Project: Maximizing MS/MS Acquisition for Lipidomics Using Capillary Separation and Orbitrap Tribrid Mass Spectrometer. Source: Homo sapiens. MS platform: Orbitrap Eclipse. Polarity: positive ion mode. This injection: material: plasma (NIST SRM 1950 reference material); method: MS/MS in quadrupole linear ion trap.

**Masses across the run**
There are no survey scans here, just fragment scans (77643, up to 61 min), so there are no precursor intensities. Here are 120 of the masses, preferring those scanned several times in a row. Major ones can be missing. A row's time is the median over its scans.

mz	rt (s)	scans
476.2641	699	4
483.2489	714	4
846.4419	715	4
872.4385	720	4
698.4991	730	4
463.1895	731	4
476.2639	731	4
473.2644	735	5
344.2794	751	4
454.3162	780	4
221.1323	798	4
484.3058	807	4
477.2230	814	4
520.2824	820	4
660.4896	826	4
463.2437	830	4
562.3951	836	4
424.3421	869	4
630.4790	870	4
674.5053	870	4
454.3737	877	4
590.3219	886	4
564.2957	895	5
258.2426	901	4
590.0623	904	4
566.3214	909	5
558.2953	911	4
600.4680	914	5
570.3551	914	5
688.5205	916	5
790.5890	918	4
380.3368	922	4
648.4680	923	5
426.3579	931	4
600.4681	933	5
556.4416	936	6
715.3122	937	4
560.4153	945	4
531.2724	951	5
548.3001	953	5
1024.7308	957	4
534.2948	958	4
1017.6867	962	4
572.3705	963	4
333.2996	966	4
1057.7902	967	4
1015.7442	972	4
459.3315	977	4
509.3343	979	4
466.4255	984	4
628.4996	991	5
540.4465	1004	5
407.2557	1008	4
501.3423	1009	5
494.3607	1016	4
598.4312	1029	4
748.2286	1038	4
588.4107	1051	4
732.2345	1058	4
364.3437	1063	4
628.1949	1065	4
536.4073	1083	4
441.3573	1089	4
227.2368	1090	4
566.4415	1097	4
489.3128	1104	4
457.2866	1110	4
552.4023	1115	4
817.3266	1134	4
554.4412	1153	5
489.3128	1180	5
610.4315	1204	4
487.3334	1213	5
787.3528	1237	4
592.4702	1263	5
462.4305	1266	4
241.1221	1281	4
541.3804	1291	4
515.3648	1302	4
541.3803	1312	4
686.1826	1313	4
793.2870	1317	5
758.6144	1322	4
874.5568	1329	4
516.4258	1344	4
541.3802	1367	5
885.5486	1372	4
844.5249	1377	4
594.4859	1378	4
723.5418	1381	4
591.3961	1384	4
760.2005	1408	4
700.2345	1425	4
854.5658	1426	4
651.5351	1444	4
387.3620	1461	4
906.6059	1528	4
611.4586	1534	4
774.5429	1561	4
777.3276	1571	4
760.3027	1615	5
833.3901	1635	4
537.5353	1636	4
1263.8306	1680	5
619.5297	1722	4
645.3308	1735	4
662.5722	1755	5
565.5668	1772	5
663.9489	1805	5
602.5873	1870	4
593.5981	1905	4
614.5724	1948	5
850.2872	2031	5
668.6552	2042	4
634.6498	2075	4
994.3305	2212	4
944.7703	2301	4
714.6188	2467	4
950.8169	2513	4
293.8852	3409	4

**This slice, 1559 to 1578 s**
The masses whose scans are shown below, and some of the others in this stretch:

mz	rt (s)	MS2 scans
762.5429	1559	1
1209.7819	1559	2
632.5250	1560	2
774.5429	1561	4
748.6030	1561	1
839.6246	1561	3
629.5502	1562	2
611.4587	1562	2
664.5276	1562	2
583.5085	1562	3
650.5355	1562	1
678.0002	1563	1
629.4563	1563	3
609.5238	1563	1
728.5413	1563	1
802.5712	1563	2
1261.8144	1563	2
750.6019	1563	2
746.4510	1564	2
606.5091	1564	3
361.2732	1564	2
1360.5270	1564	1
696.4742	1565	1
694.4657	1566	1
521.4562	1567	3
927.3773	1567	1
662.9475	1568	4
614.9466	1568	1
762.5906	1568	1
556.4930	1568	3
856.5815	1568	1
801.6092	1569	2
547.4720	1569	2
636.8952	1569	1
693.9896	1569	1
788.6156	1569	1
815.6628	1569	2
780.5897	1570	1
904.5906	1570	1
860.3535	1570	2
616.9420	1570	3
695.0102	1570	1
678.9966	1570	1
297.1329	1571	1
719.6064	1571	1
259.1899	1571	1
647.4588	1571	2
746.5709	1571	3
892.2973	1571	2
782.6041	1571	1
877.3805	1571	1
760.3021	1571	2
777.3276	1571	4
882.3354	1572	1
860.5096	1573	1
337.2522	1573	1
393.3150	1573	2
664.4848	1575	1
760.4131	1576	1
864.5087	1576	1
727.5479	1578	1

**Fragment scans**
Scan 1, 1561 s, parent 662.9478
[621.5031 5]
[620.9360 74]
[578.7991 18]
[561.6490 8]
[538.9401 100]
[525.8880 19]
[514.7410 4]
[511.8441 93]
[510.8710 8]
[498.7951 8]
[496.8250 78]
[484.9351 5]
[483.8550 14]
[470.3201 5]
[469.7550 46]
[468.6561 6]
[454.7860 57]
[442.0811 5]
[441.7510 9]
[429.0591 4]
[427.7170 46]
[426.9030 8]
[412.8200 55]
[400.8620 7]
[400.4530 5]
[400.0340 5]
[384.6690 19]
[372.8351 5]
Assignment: Likely inorganic or metal-containing ion.

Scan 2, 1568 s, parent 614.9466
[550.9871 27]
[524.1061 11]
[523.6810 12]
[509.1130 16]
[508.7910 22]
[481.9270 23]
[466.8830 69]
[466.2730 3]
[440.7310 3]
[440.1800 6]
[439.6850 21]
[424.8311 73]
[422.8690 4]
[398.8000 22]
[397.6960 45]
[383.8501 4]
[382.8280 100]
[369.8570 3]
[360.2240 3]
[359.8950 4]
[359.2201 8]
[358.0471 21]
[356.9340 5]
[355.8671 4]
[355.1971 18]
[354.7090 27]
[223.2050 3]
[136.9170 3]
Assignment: Likely inorganic or metal-containing ion.

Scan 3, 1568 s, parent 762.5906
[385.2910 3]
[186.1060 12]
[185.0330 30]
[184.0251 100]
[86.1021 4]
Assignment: Ion formula probably C42H83NO8P+. What was isolated is the M+2 isotope of that ion.

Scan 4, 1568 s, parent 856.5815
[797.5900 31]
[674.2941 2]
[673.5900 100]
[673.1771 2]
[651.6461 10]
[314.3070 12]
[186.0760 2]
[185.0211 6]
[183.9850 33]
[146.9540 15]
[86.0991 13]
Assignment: Ion formula probably C48H84NNaO8P+. A better scan would help confirm this.

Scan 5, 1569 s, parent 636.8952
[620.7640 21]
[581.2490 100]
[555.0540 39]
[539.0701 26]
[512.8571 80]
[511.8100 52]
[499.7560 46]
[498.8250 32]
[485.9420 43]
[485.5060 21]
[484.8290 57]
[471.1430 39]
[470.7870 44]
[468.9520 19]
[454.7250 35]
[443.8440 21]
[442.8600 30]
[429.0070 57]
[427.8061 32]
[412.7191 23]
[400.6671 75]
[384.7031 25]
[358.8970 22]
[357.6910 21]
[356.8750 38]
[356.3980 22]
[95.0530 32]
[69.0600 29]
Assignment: Likely inorganic or metal-containing ion.

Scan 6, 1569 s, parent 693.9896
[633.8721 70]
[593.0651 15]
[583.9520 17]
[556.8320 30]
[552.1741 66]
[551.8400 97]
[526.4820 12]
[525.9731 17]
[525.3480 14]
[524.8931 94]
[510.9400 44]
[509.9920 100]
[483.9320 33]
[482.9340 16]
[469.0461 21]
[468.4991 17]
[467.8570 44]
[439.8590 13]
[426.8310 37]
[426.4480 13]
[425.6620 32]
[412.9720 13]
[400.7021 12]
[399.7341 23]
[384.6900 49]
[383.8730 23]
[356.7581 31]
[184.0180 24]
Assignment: Likely inorganic or metal-containing ion.

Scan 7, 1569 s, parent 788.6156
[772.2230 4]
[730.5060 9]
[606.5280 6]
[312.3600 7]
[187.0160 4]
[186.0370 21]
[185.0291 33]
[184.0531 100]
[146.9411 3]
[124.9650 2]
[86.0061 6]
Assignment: Ion formula probably C44H87NO8P+. A better scan would help confirm this.

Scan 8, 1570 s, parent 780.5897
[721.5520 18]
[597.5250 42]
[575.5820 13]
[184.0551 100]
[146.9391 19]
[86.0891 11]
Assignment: Ion formula probably C45H83NO7P+. A better scan would help confirm this. Much of the strong signal is not assigned to this ion.

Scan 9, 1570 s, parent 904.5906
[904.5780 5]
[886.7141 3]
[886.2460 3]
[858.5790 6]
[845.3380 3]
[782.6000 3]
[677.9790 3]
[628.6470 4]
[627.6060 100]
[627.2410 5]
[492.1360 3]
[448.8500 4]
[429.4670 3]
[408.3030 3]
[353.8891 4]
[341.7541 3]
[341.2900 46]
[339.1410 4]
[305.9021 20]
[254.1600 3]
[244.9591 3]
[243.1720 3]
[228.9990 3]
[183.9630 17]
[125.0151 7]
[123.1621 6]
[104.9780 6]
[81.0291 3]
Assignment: Tentatively the lipid PI 38:4 (C47H83O13P, [M+NH4]+).
Assigned peaks: 904.5780: C47H87NO13P+ (precursor) | 627.6060: C43H79O2+ | 183.9630: C2H3NO7P+

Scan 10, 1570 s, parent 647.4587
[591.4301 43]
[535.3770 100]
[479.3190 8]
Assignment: Ion formula probably C42H64O3P+. A better scan would help confirm this. Much of the strong signal is not assigned to this ion.

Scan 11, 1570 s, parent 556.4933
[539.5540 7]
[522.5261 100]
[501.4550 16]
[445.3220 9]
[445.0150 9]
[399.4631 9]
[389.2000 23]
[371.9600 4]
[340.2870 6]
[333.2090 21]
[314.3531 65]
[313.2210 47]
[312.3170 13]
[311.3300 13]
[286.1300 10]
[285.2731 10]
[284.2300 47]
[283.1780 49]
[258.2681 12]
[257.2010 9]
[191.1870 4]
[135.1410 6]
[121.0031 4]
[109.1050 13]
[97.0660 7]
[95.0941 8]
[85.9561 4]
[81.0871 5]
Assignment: Composition C33H66NO5+; not identified further. A better scan would help confirm this. Much of the strong signal is not assigned to this ion.

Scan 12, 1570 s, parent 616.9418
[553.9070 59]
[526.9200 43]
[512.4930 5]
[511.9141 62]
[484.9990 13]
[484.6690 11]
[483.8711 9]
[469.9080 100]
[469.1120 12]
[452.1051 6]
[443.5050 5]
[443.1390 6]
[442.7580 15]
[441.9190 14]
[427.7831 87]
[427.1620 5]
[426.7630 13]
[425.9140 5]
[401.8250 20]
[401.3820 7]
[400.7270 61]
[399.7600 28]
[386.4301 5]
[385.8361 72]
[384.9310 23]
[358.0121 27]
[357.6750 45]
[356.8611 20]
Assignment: Likely inorganic or metal-containing ion.

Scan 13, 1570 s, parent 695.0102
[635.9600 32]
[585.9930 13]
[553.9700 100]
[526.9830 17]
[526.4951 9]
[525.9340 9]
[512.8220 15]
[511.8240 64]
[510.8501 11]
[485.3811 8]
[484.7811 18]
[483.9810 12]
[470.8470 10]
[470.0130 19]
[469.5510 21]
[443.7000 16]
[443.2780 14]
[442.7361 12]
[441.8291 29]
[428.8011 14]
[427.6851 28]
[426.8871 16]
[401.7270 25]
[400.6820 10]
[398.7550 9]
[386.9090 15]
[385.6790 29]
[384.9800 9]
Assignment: Likely inorganic or metal-containing ion.

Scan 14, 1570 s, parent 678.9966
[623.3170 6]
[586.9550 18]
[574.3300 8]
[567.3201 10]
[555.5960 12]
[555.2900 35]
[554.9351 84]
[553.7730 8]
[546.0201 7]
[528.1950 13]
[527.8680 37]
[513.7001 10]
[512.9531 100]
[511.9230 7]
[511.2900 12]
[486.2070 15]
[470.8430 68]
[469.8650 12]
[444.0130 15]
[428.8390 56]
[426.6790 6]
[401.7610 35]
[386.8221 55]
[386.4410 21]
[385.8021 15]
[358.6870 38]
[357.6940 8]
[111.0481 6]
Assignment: Likely inorganic or metal-containing ion.

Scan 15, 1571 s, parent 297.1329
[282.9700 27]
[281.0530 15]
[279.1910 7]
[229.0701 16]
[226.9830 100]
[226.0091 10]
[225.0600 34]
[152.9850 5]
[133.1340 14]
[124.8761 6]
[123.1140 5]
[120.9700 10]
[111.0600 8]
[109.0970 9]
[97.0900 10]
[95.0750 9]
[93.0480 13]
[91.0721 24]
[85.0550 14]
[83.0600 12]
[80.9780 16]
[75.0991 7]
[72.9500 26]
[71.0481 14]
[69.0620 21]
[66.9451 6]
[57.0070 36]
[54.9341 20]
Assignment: Neutral losses: C5H8 to 229.0701.

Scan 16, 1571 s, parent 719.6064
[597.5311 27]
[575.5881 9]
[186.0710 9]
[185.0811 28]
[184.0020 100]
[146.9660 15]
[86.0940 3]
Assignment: Formula candidates: C40H84N2O6P+ 0.20.

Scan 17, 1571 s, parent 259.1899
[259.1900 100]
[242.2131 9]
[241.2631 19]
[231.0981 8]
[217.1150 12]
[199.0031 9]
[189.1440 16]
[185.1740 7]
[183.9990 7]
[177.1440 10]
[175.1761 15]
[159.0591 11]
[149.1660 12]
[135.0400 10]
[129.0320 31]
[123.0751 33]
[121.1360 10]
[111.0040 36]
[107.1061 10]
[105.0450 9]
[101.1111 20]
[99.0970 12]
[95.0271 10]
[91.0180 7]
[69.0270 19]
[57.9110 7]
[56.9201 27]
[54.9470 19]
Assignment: No annotation.

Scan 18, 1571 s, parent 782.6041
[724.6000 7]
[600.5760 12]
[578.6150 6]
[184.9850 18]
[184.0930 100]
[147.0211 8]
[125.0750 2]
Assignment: Ion formula probably C45H85NO7P+. A better scan would help confirm this.

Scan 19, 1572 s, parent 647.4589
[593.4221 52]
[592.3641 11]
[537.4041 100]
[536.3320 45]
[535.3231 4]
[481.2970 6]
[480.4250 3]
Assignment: Ion formula probably C42H64O3P+. A better scan would help confirm this.

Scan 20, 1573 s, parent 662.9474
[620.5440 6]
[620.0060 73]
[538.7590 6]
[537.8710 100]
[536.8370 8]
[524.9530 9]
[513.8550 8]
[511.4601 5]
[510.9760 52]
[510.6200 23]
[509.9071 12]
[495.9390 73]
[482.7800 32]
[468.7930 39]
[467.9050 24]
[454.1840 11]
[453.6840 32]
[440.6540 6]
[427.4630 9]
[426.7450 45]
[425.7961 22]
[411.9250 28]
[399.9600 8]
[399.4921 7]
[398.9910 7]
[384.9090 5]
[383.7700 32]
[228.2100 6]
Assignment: Likely inorganic or metal-containing ion.

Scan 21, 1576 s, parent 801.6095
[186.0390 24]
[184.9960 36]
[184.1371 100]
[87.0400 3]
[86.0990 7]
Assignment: Ion formula probably C44H86N2O8P+. This ion alone may not settle the call.
Assigned peaks: 186.0390: C7H8NO5+ | 184.9960: C2H6N2O6P+

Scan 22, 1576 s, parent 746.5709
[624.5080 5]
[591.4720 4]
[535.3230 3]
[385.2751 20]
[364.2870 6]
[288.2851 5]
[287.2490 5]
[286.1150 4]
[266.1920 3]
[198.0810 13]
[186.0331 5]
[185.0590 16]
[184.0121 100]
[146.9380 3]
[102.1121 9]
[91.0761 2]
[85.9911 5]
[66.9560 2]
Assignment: Ion formula probably C41H81NO8P+.
Assigned peaks: 624.5080: C37H71NO4P+ | 591.4720: C33H68O6P+ | 385.2751: C28H35N+• | 185.0590: C12H9O2+

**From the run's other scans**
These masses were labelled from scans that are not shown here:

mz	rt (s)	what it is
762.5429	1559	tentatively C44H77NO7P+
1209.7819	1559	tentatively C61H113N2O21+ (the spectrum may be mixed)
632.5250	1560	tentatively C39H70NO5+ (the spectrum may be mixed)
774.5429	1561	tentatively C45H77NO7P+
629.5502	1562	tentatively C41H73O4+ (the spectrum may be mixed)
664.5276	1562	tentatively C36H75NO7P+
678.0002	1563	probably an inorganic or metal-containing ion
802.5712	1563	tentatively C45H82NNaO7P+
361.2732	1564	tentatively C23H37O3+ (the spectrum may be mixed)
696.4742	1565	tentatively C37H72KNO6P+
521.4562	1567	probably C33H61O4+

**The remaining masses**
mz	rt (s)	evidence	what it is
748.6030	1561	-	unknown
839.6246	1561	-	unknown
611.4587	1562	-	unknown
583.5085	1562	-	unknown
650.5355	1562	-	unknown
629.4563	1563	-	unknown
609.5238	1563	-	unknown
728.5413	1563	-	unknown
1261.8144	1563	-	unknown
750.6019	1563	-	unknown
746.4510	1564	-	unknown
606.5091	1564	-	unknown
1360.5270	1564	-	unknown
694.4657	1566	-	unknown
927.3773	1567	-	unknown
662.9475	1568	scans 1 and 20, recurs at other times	probably an inorganic or metal-containing ion (perhaps background, or a peak's tail)
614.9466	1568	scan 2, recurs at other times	probably an inorganic or metal-containing ion (perhaps background, or a peak's tail)
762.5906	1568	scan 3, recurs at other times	perhaps an isotope peak of C42H83NO8P+ (perhaps background, or a peak's tail)
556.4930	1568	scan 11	probably C33H66NO5+ (the spectrum may be mixed)
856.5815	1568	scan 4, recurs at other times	tentatively C48H84NNaO8P+ (perhaps background, or a peak's tail)
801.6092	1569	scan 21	tentatively C44H86N2O8P+
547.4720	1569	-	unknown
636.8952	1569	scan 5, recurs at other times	probably an inorganic or metal-containing ion (perhaps background, or a peak's tail)
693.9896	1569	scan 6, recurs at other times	probably an inorganic or metal-containing ion (perhaps background, or a peak's tail)
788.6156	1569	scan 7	tentatively C44H87NO8P+
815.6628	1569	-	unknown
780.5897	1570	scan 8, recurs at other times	tentatively C45H83NO7P+ (the spectrum may be mixed) (perhaps background, or a peak's tail)
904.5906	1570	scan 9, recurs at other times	tentatively PI 38:4, C47H83O13P [M+NH4]+ (perhaps background, or a peak's tail)
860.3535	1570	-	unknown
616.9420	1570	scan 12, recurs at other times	probably an inorganic or metal-containing ion (perhaps background, or a peak's tail)
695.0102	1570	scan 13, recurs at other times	probably an inorganic or metal-containing ion (perhaps background, or a peak's tail)
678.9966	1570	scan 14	probably an inorganic or metal-containing ion
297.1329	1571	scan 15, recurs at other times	unknown (perhaps background, or a peak's tail)
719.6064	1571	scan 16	unknown
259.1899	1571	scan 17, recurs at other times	unknown (perhaps background, or a peak's tail)
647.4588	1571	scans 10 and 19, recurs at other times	tentatively C42H64O3P+ (the spectrum may be mixed) (perhaps background, or a peak's tail)
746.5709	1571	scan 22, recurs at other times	tentatively C41H81NO8P+ (perhaps background, or a peak's tail)
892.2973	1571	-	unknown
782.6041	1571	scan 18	tentatively C45H85NO7P+
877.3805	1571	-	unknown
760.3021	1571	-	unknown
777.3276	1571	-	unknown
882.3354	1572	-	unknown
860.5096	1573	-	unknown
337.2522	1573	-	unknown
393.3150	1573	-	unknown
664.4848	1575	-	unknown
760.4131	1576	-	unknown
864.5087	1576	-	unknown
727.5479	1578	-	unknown